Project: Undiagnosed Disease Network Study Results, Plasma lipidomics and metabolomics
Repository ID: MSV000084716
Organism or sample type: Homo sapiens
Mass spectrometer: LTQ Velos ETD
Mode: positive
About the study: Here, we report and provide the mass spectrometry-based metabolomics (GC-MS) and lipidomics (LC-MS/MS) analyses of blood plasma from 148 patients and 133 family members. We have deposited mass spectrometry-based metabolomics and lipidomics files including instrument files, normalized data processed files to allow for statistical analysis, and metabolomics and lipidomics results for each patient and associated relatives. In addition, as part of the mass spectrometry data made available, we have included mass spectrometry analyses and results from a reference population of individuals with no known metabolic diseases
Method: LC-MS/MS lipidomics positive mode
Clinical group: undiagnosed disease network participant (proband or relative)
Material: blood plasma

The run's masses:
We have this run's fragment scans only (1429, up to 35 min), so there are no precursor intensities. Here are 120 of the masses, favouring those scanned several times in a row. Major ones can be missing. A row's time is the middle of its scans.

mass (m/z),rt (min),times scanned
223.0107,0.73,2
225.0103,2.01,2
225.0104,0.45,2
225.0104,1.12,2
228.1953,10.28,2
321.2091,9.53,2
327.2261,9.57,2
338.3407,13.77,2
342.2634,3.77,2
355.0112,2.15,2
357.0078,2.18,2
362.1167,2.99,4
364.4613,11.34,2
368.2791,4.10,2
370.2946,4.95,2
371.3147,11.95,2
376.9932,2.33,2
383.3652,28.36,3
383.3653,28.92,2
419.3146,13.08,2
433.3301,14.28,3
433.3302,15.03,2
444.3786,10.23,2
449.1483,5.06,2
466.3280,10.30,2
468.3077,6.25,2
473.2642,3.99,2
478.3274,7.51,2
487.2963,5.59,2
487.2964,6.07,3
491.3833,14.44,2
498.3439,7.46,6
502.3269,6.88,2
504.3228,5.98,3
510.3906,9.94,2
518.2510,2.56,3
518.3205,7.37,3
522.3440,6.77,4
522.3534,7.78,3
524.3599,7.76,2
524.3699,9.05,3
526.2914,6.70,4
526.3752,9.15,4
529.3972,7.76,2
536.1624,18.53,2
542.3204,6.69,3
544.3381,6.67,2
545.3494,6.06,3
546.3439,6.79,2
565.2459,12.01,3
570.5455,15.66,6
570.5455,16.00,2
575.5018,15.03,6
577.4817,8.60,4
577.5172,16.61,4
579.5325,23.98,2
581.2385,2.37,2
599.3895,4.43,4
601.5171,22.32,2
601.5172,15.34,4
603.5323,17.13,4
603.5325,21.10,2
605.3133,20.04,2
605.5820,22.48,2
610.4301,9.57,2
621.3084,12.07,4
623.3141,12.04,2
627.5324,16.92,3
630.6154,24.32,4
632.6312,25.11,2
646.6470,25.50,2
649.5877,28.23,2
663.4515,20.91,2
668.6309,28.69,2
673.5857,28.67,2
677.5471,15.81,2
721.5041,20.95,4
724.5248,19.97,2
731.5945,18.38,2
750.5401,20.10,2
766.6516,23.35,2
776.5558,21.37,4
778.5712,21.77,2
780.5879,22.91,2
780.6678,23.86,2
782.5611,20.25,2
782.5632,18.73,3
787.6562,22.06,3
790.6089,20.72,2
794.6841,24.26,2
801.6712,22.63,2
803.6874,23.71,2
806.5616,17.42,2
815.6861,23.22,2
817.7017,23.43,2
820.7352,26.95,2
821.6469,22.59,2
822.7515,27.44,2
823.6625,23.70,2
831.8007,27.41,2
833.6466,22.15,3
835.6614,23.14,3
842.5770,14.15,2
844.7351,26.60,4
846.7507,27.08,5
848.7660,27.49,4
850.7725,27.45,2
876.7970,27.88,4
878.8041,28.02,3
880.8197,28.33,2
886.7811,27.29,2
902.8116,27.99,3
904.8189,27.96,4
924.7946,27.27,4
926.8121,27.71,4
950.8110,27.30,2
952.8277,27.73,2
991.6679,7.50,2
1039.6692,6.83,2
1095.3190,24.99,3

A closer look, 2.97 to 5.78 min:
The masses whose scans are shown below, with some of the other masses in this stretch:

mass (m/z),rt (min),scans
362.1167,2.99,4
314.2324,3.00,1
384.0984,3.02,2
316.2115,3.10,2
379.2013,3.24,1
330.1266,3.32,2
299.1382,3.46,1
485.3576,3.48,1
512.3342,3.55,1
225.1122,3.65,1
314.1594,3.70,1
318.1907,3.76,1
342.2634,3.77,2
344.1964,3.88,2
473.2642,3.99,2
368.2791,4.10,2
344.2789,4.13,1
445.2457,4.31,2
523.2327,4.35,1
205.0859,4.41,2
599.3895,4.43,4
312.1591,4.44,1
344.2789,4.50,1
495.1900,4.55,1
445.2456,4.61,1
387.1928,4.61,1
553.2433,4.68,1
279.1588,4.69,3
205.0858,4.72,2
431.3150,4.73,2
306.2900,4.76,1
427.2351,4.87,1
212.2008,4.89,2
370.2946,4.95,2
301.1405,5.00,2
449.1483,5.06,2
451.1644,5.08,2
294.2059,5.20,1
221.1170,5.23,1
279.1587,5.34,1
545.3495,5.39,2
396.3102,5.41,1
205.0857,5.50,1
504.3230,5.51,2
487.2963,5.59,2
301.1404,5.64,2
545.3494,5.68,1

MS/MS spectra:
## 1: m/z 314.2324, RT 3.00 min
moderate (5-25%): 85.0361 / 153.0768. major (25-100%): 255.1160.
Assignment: Best ion formula, uncertain: C17H32NO4+. A better scan would help confirm this. Some main peaks are unassigned, so the spectrum may be mixed.

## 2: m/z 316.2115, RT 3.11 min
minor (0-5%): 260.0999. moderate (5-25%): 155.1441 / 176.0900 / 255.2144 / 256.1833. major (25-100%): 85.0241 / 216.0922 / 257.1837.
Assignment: Best ion formula, uncertain: C16H30NO5+. A better scan would help confirm this. Some main peaks are unassigned, so the spectrum may be mixed.

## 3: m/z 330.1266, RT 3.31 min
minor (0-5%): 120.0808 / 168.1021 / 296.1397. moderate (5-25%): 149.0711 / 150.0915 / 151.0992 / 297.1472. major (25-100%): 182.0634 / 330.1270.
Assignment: Ufiprazole, C17H19N3O2S, [M+H]+, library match (level 2). SMILES COc1ccc2nc(SCc3ncc(C)c(OC)c3C)[nH]c2c1.
Annotated peaks: 149.0711: C8H9N2O+ (*c1nc2ccc(OC)cc2[nH]1); 150.0915: C9H12NO+ (*Cc1ncc(C)c(OC)c1C); 151.0992: C9H13NO+•; 168.1021: C9H14NO2+; 182.0634: C9H12NOS+ (*SCc1ncc(C)c(OC)c1C); 297.1472: C17H19N3O2+•; 330.1270: precursor

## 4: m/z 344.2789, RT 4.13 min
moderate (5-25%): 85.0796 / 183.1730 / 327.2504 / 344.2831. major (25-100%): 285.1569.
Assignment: Best ion formula, uncertain: C19H38NO4+. Some main peaks are unassigned, so the spectrum may be mixed.

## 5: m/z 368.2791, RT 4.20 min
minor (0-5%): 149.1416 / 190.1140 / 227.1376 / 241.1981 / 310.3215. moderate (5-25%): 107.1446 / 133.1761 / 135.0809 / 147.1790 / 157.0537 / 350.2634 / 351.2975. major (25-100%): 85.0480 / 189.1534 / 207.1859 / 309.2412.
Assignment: Best ion formula, uncertain: C21H38NO4+. A better scan would help confirm this. Some main peaks are unassigned, so the spectrum may be mixed.

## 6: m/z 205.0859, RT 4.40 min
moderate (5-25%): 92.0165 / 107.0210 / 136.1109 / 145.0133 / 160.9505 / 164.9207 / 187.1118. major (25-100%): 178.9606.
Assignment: Likely inorganic or metal-containing ion.

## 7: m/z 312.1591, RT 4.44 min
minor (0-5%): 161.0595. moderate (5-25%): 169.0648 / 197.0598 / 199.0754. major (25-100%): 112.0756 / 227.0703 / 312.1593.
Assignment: Likely Piperettine, O=C(C=CC=CC=Cc1ccc2c(c1)OCO2)N1CCCCC1 (C19H21NO3, [M+H]+). Class: Benzodioxoles.
Structure candidates for C19H21NO3 [M+H]+, most likely first: Piperettine, O=C(C=CC=CC=Cc1ccc2c(c1)OCO2)N1CCCCC1 0.70; not listed 0.30
Annotated peaks: 112.0756: C6H10NO+ (*C(=O)N1CCCCC1); 161.0595: C10H9O2+; 169.0648: C12H9O+; 197.0598: C13H9O2+; 199.0754: C13H11O2+ (*C=CC=CC=Cc1ccc2c(c1)OCO2); 227.0703: C14H11O3+ (*C(=O)C=CC=CC=Cc1ccc2c(c1)OCO2); 312.1593: precursor

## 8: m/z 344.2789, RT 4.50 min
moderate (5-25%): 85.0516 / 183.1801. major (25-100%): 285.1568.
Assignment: Best ion formula, uncertain: C19H38NO4+. A better scan would help confirm this. Some main peaks are unassigned, so the spectrum may be mixed.

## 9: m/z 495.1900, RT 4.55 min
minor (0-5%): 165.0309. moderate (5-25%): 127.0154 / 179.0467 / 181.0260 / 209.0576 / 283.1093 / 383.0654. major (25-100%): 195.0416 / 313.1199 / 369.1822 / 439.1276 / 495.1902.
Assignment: Neutral losses: C4H8 to 439.1276. Tentative formulas, best first: C21H37O9P2+ 0.19. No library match.

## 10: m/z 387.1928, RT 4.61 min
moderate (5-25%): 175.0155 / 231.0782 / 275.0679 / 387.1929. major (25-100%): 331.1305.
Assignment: Best ion formula, uncertain: C22H23N6O+. Possibly formed in the source.
Annotated peaks: 331.1305: C18H15N6O+ loss of C4H8; 387.1929: precursor

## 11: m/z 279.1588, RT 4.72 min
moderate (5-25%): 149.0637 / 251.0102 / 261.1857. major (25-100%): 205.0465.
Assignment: Best ion formula, uncertain: C16H23O4+. A better scan would help confirm this. Some main peaks are unassigned, so the spectrum may be mixed.

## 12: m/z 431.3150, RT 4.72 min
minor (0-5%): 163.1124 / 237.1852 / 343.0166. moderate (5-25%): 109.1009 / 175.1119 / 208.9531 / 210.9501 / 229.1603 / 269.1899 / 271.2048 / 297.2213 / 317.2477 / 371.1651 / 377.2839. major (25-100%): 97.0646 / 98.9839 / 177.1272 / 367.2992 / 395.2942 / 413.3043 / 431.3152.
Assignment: Likely CC(CCCC(C)C1CCC2C3C(O)CC4=CC(=O)CCC4(C)C3CCC12C)C(=O)O (C27H42O4, [M+H]+).
Structure candidates for C27H42O4 [M+H]+, most likely first: CC(CCCC(C)C1CCC2C3C(O)CC4=CC(=O)CCC4(C)C3CCC12C)C(=O)O 0.84; CC(CCCC(C)C1C(O)CC2C3CC=C4CC(=O)CCC4(C)C3CCC21C)C(=O)O 0.03; not listed 0.13
Annotated peaks: 97.0646: C6H9O+; 109.1009: C8H13+; 163.1124: C11H15O+; 175.1119: C12H15O+; 177.1272: C12H17O+; 237.1852: C15H25O2+; 269.1899: C19H25O+; 271.2048: C19H27O+; 297.2213: C21H29O+; 317.2477: C21H33O2+ (*C(C)C1CCC2C3C(O)CC4=CC(=O)CCC4(C)C3CCC12C); 367.2992: C26H39O+ loss of CH2O2 + H2O; 377.2839: C27H37O+ loss of 3 H2O; 395.2942: C27H39O2+ loss of 2 H2O; 413.3043: C27H41O3+ loss of H2O; 431.3152: precursor

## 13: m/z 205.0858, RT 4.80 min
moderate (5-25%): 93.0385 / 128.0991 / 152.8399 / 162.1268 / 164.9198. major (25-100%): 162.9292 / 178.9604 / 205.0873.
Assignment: Likely inorganic or metal-containing ion.

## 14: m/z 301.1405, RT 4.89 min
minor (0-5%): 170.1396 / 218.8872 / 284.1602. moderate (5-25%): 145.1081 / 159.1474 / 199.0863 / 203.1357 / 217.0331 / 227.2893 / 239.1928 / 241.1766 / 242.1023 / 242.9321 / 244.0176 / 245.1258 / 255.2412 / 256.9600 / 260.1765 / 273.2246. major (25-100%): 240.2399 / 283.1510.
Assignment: Ion formula C16H22NaO4+; adduct and structure open. Another ion of the same compound would help confirm this. Some main peaks are unassigned, so the spectrum may be mixed.

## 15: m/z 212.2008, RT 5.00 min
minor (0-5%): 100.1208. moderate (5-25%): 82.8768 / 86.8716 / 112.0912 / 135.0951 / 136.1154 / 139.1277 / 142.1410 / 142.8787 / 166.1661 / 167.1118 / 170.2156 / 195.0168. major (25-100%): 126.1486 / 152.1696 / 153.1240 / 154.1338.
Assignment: Best ion formula, uncertain: C13H26NO+. A better scan would help confirm this. Some main peaks are unassigned, so the spectrum may be mixed.

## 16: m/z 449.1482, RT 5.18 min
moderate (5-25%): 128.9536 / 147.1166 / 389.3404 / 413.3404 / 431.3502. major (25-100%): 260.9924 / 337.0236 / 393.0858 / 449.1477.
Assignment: Neutral losses: C4H8 to 393.0858. Low-mass fragments fit 147.1166 C11H15+. No formula scored well. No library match.

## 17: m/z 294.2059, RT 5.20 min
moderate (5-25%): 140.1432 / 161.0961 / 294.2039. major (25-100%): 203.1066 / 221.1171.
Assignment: Ion formula C17H28NO3+; adduct and structure open.
Annotated peaks: 140.1432: C9H18N+; 161.0961: C11H13O+; 221.1171: C13H17O3+ loss of C4H11N; 294.2039: precursor

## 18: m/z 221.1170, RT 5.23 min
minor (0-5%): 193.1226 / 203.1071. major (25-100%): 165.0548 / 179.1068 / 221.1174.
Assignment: Ion formula C13H17O3+; adduct and structure open.
Annotated peaks: 165.0548: C9H9O3+ loss of C4H8; 179.1068: C11H15O2+ loss of C2H2O; 193.1226: C12H17O2+ loss of CO; 203.1071: C13H15O2+ loss of H2O; 221.1174: precursor

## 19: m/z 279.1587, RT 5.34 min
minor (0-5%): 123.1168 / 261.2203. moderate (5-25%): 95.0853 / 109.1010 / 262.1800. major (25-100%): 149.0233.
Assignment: C16H23O4+; most likely C16H22O4 as [M+H]+. No structure assigned. Class: Benzene and substituted derivatives.
Annotated peaks: 95.0853: C7H11+; 109.1010: C8H13+; 123.1168: C9H15+; 149.0233: C8H5O3+

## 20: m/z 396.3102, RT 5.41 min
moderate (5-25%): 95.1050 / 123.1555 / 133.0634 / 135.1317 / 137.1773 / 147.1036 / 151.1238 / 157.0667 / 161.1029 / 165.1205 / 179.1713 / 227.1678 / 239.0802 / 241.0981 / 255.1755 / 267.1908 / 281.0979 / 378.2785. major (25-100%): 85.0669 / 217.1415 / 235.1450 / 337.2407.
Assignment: Best ion formula, uncertain: C23H42NO4+. A better scan would help confirm this. Some main peaks are unassigned, so the spectrum may be mixed.

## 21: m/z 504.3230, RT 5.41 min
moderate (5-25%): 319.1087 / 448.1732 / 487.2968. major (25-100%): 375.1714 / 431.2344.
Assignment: Best ion formula, uncertain: C29H47NO4P+.
Structure candidates for C29H43O4P [M+NH4]+, most likely first: CC(C)(C)c1cc2c(c(C(C)(C)C)c1)OP(=O)(O)Oc1c(cc(C(C)(C)C)cc1C(C)(C)C)C2 0.47; not listed 0.53
Annotated peaks: 319.1087: C17H20O4P+; 375.1714: C21H28O4P+; 431.2344: C25H36O4P+ loss of C4H11N; 487.2968: C29H44O4P+ loss of NH3

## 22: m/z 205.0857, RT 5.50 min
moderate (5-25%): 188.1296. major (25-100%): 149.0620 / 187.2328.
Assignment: Best ion formula, uncertain: C12H13O3+. A better scan would help confirm this. Some main peaks are unassigned, so the spectrum may be mixed.

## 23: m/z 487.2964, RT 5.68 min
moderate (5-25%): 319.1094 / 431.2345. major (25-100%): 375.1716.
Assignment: [M+H]+ of C29H43O4P; best candidate, uncertain: CC(C)(C)c1cc2c(c(C(C)(C)C)c1)OP(=O)(O)Oc1c(cc(C(C)(C)C)cc1C(C)(C)C)C2. Class: Organic phosphoric acids and derivatives.
Structure candidates for C29H43O4P [M+H]+, most likely first: CC(C)(C)c1cc2c(c(C(C)(C)C)c1)OP(=O)(O)Oc1c(cc(C(C)(C)C)cc1C(C)(C)C)C2 0.54; CC(C)(C)c1ccc2c(C(C)(C)C)c1Cc1c(C(C)(C)C)ccc(c1C(C)(C)C)OP(=O)(O)O2 0.04; COP1(=O)Oc2c(cc(C(C)(C)C)cc2C(C)(C)C)-c2cc(C(C)(C)C)cc(C(C)(C)C)c2O1 0.04; CC(C)(C)c1cc2c(c(C(C)(C)C)c1)Cc1c(cc(C(C)(C)C)cc1C(C)(C)C)OP(=O)(O)O2 0.04; not listed 0.34
Annotated peaks: 319.1094: C17H20O4P+; 375.1716: C21H28O4P+; 431.2345: C25H36O4P+ loss of C4H8

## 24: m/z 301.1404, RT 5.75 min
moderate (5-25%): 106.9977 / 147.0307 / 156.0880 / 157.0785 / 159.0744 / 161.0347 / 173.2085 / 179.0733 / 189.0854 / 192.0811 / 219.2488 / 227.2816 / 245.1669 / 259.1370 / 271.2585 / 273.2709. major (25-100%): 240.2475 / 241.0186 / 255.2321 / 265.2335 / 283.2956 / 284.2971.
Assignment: Best ion formula, uncertain: C16H22NaO4+. A better scan would help confirm this. Some main peaks are unassigned, so the spectrum may be mixed.

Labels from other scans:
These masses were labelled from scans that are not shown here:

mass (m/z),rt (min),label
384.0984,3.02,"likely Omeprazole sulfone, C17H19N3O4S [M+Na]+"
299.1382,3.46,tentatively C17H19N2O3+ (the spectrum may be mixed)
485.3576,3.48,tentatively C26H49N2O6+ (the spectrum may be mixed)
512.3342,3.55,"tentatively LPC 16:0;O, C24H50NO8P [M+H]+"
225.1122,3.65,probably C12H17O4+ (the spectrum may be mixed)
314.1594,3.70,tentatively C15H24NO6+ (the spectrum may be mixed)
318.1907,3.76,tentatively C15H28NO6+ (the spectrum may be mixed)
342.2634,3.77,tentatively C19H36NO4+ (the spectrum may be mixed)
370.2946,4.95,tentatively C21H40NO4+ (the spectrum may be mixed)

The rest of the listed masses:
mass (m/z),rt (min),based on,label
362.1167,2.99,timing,probably [M+H]+ of the molecule that gives 384.0984 (likely Omeprazole sulfone)
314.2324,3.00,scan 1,tentatively C17H32NO4+ (the spectrum may be mixed)
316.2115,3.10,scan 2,tentatively C16H30NO5+ (the spectrum may be mixed)
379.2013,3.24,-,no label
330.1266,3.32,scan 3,"putatively Ufiprazole, C17H19N3O2S [M+H]+"
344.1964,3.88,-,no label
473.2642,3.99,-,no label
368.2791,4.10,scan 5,tentatively C21H38NO4+ (the spectrum may be mixed)
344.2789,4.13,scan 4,tentatively C19H38NO4+ (the spectrum may be mixed)
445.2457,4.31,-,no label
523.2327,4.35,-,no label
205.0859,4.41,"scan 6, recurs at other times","probably an inorganic or metal-containing ion (perhaps background, or a peak's tail)"
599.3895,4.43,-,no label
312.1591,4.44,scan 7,"likely Piperettine, C19H21NO3 [M+H]+"
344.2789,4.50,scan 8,tentatively C19H38NO4+ (the spectrum may be mixed)
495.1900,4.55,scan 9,no label
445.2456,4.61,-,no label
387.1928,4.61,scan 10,tentatively C22H23N6O+
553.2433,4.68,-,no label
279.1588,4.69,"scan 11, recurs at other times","tentatively C16H23O4+ (the spectrum may be mixed) (perhaps background, or a peak's tail)"
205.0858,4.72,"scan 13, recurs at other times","probably an inorganic or metal-containing ion (perhaps background, or a peak's tail)"
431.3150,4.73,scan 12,"likely CC(CCCC(C)C1CCC2C3C(O)CC4=CC(=O)CCC4(C)C3CCC12C)C(=O)O, C27H42O4 [M+H]+"
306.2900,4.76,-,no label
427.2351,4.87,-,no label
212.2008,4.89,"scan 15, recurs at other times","tentatively C13H26NO+ (the spectrum may be mixed) (perhaps background, or a peak's tail)"
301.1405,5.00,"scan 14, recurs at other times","probably C16H22NaO4+ (the spectrum may be mixed) (perhaps background, or a peak's tail)"
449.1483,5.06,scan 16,no label
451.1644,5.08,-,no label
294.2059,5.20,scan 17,C17H28NO3+
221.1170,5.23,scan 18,C13H17O3+
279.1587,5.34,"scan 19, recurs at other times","probably C16H22O4 [M+H]+ (perhaps background, or a peak's tail)"
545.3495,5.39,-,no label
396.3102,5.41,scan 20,tentatively C23H42NO4+ (the spectrum may be mixed)
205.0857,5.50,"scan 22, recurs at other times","tentatively C12H13O3+ (the spectrum may be mixed) (perhaps background, or a peak's tail)"
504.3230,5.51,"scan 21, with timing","probably [M+NH4]+ of the molecule that gives 487.2963 (C29H43O4P), usually a lab contaminant"
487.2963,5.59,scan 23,"tentatively CC(C)(C)c1cc2c(c(C(C)(C)C)c1)OP(=O)(O)Oc1c(cc(C(C)(C)C)cc1C(C)(C)C)C2, C29H43O4P [M+H]+, usually a lab contaminant"
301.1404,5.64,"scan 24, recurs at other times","tentatively C16H22NaO4+ (the spectrum may be mixed) (perhaps background, or a peak's tail)"
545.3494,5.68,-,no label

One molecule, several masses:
- At 3.02 min, 2 masses probably come from one molecule, likely Omeprazole sulfone (C17H19N3O4S): 384.0984 [M+Na]+ and 362.1167 [M+H]+.
- At 5.59 min, 2 masses probably come from one molecule, tentatively CC(C)(C)c1cc2c(c(C(C)(C)C)c1)OP(=O)(O)Oc1c(cc(C(C)(C)C)cc1C(C)(C)C)C2 (C29H43O4P), usually a lab contaminant: 487.2963 [M+H]+ and 504.3230 [M+NH4]+.